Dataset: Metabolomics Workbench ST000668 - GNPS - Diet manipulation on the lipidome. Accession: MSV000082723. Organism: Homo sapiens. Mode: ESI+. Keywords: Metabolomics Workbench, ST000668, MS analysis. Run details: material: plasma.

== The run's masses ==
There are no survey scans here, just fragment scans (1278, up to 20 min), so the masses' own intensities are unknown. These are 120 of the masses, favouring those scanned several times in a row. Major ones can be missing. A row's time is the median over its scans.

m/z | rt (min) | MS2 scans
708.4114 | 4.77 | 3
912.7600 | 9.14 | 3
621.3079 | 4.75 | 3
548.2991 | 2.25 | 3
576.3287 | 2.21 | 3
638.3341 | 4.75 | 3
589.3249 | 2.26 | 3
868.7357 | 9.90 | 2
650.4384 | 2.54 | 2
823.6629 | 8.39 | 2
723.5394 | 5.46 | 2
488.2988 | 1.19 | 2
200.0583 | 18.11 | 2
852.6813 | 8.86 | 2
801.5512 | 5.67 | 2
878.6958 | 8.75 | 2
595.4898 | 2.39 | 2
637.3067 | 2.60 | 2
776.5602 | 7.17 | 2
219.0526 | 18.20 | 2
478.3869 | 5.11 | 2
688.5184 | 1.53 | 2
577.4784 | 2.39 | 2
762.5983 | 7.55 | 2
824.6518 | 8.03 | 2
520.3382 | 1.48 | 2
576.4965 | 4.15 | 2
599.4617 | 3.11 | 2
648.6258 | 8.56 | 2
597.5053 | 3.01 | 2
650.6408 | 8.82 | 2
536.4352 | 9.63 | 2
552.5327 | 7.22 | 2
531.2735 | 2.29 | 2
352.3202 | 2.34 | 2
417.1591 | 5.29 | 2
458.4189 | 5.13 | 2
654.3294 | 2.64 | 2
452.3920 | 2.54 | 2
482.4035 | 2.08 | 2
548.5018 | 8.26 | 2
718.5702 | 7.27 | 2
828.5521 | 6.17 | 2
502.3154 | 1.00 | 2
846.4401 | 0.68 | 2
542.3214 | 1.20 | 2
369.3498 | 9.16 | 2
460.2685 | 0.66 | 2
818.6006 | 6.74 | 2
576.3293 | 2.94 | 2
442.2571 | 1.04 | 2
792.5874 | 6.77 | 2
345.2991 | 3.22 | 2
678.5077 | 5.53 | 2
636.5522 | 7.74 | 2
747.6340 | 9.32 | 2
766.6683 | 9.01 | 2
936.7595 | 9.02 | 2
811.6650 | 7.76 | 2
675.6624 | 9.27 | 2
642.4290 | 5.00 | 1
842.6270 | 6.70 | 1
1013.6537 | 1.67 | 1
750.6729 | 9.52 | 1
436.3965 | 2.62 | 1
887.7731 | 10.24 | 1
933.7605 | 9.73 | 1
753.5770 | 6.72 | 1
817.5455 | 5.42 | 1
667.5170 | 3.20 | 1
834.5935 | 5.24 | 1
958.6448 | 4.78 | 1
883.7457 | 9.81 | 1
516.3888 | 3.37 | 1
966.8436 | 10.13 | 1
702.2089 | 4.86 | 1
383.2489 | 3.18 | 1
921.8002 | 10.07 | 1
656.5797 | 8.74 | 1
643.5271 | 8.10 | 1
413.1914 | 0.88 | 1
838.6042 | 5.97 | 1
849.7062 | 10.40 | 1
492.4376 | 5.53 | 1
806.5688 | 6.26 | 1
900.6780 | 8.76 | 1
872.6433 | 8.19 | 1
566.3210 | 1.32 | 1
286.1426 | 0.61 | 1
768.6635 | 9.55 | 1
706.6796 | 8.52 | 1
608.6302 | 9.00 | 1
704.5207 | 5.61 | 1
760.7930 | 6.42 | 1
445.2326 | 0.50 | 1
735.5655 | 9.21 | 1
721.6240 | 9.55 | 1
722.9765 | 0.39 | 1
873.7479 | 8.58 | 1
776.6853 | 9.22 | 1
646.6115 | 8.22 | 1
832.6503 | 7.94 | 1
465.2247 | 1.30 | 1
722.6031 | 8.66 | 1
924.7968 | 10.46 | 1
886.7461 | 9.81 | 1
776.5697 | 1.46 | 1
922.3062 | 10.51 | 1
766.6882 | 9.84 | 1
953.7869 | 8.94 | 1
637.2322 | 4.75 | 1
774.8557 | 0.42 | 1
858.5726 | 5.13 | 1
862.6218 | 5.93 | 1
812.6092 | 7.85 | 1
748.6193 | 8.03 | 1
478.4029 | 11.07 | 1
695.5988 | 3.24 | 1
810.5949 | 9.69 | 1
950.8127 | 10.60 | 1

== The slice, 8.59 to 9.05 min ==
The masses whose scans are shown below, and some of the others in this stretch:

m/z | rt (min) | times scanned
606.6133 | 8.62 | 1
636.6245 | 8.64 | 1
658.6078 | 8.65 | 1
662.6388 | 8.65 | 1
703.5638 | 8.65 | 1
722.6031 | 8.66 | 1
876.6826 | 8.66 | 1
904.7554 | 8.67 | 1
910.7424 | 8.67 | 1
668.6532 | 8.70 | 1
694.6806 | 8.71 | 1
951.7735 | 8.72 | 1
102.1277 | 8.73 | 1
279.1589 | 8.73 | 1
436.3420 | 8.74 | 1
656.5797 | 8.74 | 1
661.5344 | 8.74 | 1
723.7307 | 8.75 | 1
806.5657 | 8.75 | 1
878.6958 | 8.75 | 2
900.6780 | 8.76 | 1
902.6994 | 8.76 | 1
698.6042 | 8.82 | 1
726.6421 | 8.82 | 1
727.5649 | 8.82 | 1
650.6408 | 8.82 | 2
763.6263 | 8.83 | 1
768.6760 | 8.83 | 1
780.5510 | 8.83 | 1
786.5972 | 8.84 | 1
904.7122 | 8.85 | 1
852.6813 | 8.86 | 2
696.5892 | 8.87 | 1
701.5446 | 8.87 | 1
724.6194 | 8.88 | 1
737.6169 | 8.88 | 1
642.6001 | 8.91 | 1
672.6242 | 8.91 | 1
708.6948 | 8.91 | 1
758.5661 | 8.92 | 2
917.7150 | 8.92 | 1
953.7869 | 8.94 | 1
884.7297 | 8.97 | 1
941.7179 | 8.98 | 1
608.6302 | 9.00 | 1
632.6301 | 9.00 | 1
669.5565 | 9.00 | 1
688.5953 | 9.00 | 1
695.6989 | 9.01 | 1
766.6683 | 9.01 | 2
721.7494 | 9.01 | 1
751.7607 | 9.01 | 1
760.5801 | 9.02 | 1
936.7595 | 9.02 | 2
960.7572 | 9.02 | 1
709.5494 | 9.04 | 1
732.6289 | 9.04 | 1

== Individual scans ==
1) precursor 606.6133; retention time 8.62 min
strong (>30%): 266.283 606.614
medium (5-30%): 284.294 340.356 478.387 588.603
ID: Ion formula C40H80NO2+; adduct and structure open. Estimated probability 1.00. Likely class: Sphingolipids.
Peak assignments: 606.614 C40H80NO2+ precursor; 588.603 C40H78NO+ (H2O lost); 340.356 C22H46NO+; 284.294 C18H38NO+; 266.283 C18H36N+

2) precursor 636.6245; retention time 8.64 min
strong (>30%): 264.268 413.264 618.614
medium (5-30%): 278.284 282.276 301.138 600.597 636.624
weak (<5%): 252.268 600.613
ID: ceramide; Cer 41:1;O2; C41H81NO3; [M+H]+.
Peak assignments: 636.624 C41H82NO3+ precursor; 618.614 C41H80NO2+ (H2O lost); 282.276 C18H36NO+; 278.284 C19H36N+; 264.268 C18H34N+; 252.268 C17H34N+

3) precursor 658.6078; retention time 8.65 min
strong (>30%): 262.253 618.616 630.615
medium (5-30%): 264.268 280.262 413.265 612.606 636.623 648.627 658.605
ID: Elutes with scan 2, and together they fit one molecule, C41H81NO3, as [M+H]+ there and [M+Na]+ here. Tentatively the lipid Cer 41:1;O2 (C41H81NO3, [M+Na]+). Estimated probability 0.70.
Peak assignments: 658.605 C41H81NNaO3+ precursor; 630.615 C40H81NNaO2+ (CO lost); 612.606 C40H79NNaO+ (CH2O2 lost); 264.268 C18H34N+; 262.253 C18H32N+

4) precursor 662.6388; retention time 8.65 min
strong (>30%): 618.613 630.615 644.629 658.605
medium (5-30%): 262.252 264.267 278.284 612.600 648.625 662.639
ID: Ion formula probably C43H84NO3+. Estimated probability 0.69.
Peak assignments: 662.639 C43H84NO3+ precursor; 648.625 C42H82NO3+ (CH2 lost); 644.629 C43H82NO2+ (H2O lost); 630.615 C42H80NO2+ (CH4O lost); 618.613 C41H80NO2+ (C2H4O lost); 278.284 C19H36N+; 264.267 C18H34N+; 262.252 C18H32N+

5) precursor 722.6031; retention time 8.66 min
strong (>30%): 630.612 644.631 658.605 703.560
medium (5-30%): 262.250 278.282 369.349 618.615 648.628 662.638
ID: Ion formula probably C47H80NO4+. A better scan would help confirm this.

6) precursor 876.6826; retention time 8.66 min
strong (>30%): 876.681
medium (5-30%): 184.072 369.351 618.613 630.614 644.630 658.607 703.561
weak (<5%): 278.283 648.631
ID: Lipid: PC O-44:6 (C52H94NO7P, [M+H]+).
Peak assignments: 876.681 C52H95NO7P+ precursor; 703.561 C40H80O7P+; 644.630 C43H82NO2+; 630.614 C42H80NO2+; 618.613 C41H80NO2+; 369.351 C27H45+; 278.283 C19H36N+; 184.072 C5H15NO4P+

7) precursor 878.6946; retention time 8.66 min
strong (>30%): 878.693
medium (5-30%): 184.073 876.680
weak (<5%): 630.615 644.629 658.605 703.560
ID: Level 3: PC O-44:5 | C52H96NO7P | [M+H]+. Sum composition; the individual chains are not resolved.
Peak assignments: 878.693 C52H97NO7P+ precursor; 703.560 C40H80O7P+; 644.629 C43H82NO2+; 630.615 C42H80NO2+; 184.073 C5H15NO4P+

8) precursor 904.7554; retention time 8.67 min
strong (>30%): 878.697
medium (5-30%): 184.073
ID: Ion formula probably C55H102NO8+. A better scan would help confirm this. Much of the strong signal is not assigned to this ion.

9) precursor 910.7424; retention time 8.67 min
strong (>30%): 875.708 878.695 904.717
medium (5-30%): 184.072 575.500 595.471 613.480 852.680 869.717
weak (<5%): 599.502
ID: Ion formula C57H100NO7+; adduct and structure open. Estimated probability 0.94. Likely class: Glycerolipids. A better scan would help confirm this.
Peak assignments: 878.695 C56H94O7+•; 875.708 C57H95O6+ (H2O + NH3 lost); 869.717 C55H97O7+ (C2H3N lost); 613.480 C39H65O5+; 599.502 C39H67O4+; 595.471 C39H63O4+; 575.500 C37H67O4+

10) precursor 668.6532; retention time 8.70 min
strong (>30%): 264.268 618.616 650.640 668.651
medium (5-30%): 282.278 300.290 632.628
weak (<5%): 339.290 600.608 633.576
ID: Ion formula probably C42H86NO4+. Estimated probability 0.75.
Peak assignments: 668.651 C42H86NO4+ precursor; 650.640 C42H84NO3+ (H2O lost); 632.628 C42H82NO2+ (2 H2O lost); 618.616 C41H80NO2+; 600.608 C41H78NO+; 339.290 C21H39O3+; 300.290 C18H38NO2+; 282.278 C18H36NO+; 264.268 C18H34N+

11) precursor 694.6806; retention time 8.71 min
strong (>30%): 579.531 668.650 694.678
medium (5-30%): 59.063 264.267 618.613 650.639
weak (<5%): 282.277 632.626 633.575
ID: Likely inorganic or metal-containing ion. Estimated probability 0.80.

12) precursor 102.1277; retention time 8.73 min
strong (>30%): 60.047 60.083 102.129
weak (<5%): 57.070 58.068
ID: Ion formula probably C6H16N+. Much of the strong signal is not assigned to this ion.

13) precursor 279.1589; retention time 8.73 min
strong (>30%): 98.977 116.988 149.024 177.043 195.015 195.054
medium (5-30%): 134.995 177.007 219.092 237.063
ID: Ion formula C16H23O4+; adduct and structure open. Much of the strong signal is not assigned to this ion.

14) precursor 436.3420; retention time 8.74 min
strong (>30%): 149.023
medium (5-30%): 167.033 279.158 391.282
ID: Ion formula probably C26H46NO4+. Estimated probability 0.87. Likely class: Benzene and substituted derivatives. A better scan would help confirm this.
Peak assignments: 391.282 C24H39O4+ (C2H7N lost); 279.158 C16H23O4+; 167.033 C8H7O4+; 149.023 C8H5O3+
Chance of each structure for C26H42O4 [M+NH4]+: 20% Dinonyl phthalate, CCCCCCCCCOC(=O)c1ccccc1C(=O)OCCCCCCCCC; 6% 2-octadecoxycarbonylbenzoic acid, CCCCCCCCCCCCCCCCCCOC(=O)c1ccccc1C(=O)O; 5% Octyl decyl phthalate, CCCCCCCCCCOC(=O)c1ccccc1C(=O)OCCCCCCCC; 4% 2-(2-methylheptadecan-4-yloxycarbonyl)benzoic acid, CCCCCCCCCCCCCC(CC(C)C)OC(=O)c1ccccc1C(=O)O; 4% 2-(16-methylheptadecan-5-yloxycarbonyl)benzoic acid, CCCCC(CCCCCCCCCCC(C)C)OC(=O)c1ccccc1C(=O)O; 61% none of these

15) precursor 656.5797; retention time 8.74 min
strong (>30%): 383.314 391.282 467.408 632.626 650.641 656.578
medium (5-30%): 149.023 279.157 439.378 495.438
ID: triacylglycerol; TG 36:0; C39H74O6; [M+NH4]+.
Peak assignments: 656.578 C39H78NO6+ precursor; 495.438 C31H59O4+; 467.408 C29H55O4+; 439.378 C27H51O4+; 383.314 C23H43O4+; 279.157 C16H23O4+; 149.023 C8H5O3+

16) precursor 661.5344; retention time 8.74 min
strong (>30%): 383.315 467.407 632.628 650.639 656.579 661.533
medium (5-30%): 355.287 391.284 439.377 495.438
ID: Appears at about the same time as scan 15, and together they fit one molecule, C39H74O6, as [M+NH4]+ there and [M+Na]+ here. So this ion is probably C39H74NaO6+.

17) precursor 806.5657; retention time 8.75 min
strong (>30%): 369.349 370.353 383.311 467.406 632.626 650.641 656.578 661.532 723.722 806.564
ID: Ion formula probably C46H81NO8P+.

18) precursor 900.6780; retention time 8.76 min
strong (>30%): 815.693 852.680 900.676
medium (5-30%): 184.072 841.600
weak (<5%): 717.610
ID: Elutes with scan 7, and the two masses fit one molecule, C52H96NO7P, as [M+H]+ there and [M+Na]+ here. The ion is then C52H96NNaO7P+.

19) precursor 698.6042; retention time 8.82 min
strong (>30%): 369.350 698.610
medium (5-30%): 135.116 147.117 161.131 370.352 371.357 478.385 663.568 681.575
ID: C45H80NO4+; most likely C45H76O4 as [M+NH4]+. No structure assigned. Estimated probability 0.92. Likely class: Steroids and steroid derivatives.
Peak assignments: 698.610 C45H80NO4+ precursor; 681.575 C45H77O4+ (NH3 lost); 663.568 C45H75O3+ (H2O + NH3 lost); 478.385 C29H52NO4+; 369.350 C27H45+; 161.131 C12H17+; 147.117 C11H15+; 135.116 C10H15+

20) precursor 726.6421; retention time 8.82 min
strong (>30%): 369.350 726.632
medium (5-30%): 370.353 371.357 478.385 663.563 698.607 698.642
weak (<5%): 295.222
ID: Ion formula probably C47H84NO4+. A better scan would help confirm this. Estimated probability 0.64.
Peak assignments: 726.632 C47H84NO4+ precursor; 698.642 C46H84NO3+ (CO lost); 698.607 C45H80NO4+ (C2H4 lost); 478.385 C29H52NO4+; 369.350 C27H45+

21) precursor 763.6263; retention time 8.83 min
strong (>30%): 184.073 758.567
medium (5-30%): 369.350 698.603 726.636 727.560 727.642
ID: Ion formula probably C42H88N2O7P+. Much of the strong signal is not assigned to this ion.

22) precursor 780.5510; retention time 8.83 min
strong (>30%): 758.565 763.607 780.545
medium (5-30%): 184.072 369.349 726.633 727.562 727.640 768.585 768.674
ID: Ion formula probably C42H80NNaO8P+. Another ion of the same compound would help confirm this. Much of the strong signal is not assigned to this ion.

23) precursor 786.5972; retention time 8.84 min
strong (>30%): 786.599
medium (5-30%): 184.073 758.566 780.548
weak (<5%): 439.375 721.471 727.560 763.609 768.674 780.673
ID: [M+H]+ of PC 36:2, C44H84NO8P (rule-based lipid annotation). Sum composition; the individual chains are not resolved.
Peak assignments: 786.599 C44H85NO8P+ precursor; 758.566 C42H81NO8P+ (C2H4 lost); 727.560 C42H80O7P+ (C2H5NO lost); 439.375 C27H51O4+; 184.073 C5H15NO4P+

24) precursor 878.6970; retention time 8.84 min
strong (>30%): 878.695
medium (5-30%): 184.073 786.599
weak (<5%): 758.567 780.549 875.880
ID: ether phosphatidylcholine; PC O-44:5; C52H96NO7P; [M+H]+.
Peak assignments: 878.695 C52H97NO7P+ precursor; 184.073 C5H15NO4P+

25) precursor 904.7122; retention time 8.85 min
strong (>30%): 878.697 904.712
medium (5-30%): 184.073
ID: Ion formula probably C54H99NO7P+. Estimated probability 0.51.
Peak assignments: 904.712 C54H99NO7P+ precursor; 878.697 C52H97NO7P+ (C2H2 lost); 184.073 C5H15NO4P+

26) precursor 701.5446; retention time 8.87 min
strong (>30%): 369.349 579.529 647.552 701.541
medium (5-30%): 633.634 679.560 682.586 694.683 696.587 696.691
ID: Ion formula probably C45H74NaO4+. Another ion of the same compound would help confirm this.

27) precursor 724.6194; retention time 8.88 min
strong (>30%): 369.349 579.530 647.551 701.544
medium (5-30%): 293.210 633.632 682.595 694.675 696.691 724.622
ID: Ion formula probably C47H82NO4+. A better scan would help confirm this. Much of the strong signal is not assigned to this ion.

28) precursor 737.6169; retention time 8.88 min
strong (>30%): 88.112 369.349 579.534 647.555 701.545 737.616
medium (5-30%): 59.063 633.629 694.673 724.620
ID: Ion formula probably C47H81N2O4+. Another ion of the same compound would help confirm this.

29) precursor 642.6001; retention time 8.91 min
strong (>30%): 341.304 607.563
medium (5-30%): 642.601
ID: The fragments point to diacylglycerol: DG 18:0_18:0, C39H76O5, [M+NH4]+.
Peak assignments: 642.601 C39H80NO5+ precursor; 607.563 C39H75O4+ (H2O + NH3 lost); 341.304 C21H41O3+

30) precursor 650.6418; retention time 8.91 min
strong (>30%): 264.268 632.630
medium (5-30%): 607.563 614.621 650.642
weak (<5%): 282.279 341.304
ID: Level 3: Cer 18:1;O2/24:0 | C42H83NO3 | [M+H]+. Double-bond positions are not determined.
Peak assignments: 650.642 C42H84NO3+ precursor; 632.630 C42H82NO2+ (H2O lost); 614.621 C42H80NO+ (2 H2O lost); 341.304 C21H41O3+; 282.279 C18H36NO+; 264.268 C18H34N+

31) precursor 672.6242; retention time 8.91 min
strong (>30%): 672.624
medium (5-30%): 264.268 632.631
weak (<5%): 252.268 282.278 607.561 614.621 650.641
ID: C42H83NNaO3+; most likely C42H83NO3 as [M+Na]+. No structure assigned. Estimated probability 0.96.
Peak assignments: 672.624 C42H83NNaO3+ precursor; 282.278 C18H36NO+; 264.268 C18H34N+; 252.268 C17H34N+

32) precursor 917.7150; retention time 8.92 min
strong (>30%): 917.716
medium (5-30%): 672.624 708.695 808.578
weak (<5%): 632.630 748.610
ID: Ion formula probably C57H98NaO7+.

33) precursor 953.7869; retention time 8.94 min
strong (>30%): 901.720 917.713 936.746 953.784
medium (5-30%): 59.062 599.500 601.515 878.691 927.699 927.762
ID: Ion formula probably C59H105N2O7+. Another ion of the same compound would help confirm this.

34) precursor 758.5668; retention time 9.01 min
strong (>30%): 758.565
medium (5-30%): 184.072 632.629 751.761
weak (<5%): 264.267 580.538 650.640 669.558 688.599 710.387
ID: phosphatidylcholine; PC 34:2; C42H80NO8P; [M+H]+.
Peak assignments: 758.565 C42H81NO8P+ precursor; 669.558 C40H78O5P+ (C2H3NO3 lost); 264.267 C18H34N+; 184.072 C5H15NO4P+

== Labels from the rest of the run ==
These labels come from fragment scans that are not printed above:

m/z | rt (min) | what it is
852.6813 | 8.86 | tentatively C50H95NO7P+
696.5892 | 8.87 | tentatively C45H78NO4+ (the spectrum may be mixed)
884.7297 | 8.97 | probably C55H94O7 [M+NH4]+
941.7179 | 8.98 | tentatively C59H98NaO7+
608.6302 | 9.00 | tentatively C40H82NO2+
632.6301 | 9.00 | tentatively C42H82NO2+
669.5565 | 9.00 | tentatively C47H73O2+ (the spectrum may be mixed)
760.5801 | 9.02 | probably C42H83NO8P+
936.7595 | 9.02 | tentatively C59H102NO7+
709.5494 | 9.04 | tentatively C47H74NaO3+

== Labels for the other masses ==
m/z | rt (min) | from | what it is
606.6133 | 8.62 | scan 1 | C40H80NO2+
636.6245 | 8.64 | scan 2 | Cer 41:1;O2, C41H81NO3 [M+H]+
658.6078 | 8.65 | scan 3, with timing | probably [M+Na]+ of the molecule that gives 636.6245 (Cer 41:1;O2)
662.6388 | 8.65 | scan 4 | tentatively C43H84NO3+
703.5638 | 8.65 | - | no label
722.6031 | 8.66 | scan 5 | tentatively C47H80NO4+
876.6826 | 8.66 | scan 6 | PC O-44:6, C52H94NO7P [M+H]+
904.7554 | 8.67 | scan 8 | tentatively C55H102NO8+ (the spectrum may be mixed)
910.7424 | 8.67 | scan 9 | probably C57H100NO7+
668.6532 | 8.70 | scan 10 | tentatively C42H86NO4+
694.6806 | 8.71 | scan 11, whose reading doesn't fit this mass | no label
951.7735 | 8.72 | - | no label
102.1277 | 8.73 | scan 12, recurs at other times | tentatively C6H16N+ (the spectrum may be mixed) (perhaps background, or a peak's tail)
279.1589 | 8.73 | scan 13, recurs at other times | probably C16H23O4+ (the spectrum may be mixed) (perhaps background, or a peak's tail)
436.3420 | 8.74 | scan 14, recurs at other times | tentatively C26H46NO4+ (perhaps background, or a peak's tail)
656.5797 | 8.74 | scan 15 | TG 36:0, C39H74O6 [M+NH4]+
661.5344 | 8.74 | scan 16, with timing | probably [M+Na]+ of the molecule that gives 656.5797 (TG 36:0)
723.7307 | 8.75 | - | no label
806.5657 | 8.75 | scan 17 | tentatively C46H81NO8P+
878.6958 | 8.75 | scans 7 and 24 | PC O-44:5, C52H96NO7P [M+H]+
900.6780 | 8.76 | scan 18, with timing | probably [M+Na]+ of the molecule that gives 878.6958 (PC O-44:5)
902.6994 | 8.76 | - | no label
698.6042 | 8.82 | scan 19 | probably C45H76O4 [M+NH4]+
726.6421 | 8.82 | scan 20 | tentatively C47H84NO4+
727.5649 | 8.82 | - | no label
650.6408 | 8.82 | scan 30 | Cer 18:1;O2/24:0, C42H83NO3 [M+H]+
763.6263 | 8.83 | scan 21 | tentatively C42H88N2O7P+ (the spectrum may be mixed)
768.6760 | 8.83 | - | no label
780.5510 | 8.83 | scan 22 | tentatively C42H80NNaO8P+ (the spectrum may be mixed)
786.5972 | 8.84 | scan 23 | PC 36:2, C44H84NO8P [M+H]+
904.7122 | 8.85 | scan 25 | tentatively C54H99NO7P+
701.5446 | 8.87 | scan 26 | tentatively C45H74NaO4+
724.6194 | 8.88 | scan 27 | tentatively C47H82NO4+ (the spectrum may be mixed)
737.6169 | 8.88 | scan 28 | tentatively C47H81N2O4+
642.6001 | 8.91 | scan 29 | DG 18:0_18:0, C39H76O5 [M+NH4]+
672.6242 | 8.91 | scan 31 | probably C42H83NO3 [M+Na]+
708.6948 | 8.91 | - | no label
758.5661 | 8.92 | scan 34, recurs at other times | PC 34:2, C42H80NO8P [M+H]+ (perhaps background, or a peak's tail)
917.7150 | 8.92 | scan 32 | tentatively C57H98NaO7+
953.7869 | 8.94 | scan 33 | tentatively C59H105N2O7+
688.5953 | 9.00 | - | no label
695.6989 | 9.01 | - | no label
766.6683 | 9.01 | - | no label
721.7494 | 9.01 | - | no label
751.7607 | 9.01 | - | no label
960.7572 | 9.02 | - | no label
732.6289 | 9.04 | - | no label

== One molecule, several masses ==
- At 8.64 min, 2 masses probably come from one molecule, Cer 41:1;O2 (C41H81NO3): 636.6245 [M+H]+ and 658.6078 [M+Na]+.
- At 8.74 min, 2 masses probably come from one molecule, TG 36:0 (C39H74O6): 656.5797 [M+NH4]+ and 661.5344 [M+Na]+.
- At 8.75 min, 2 masses probably come from one molecule, PC O-44:5 (C52H96NO7P): 878.6958 [M+H]+ and 900.6780 [M+Na]+.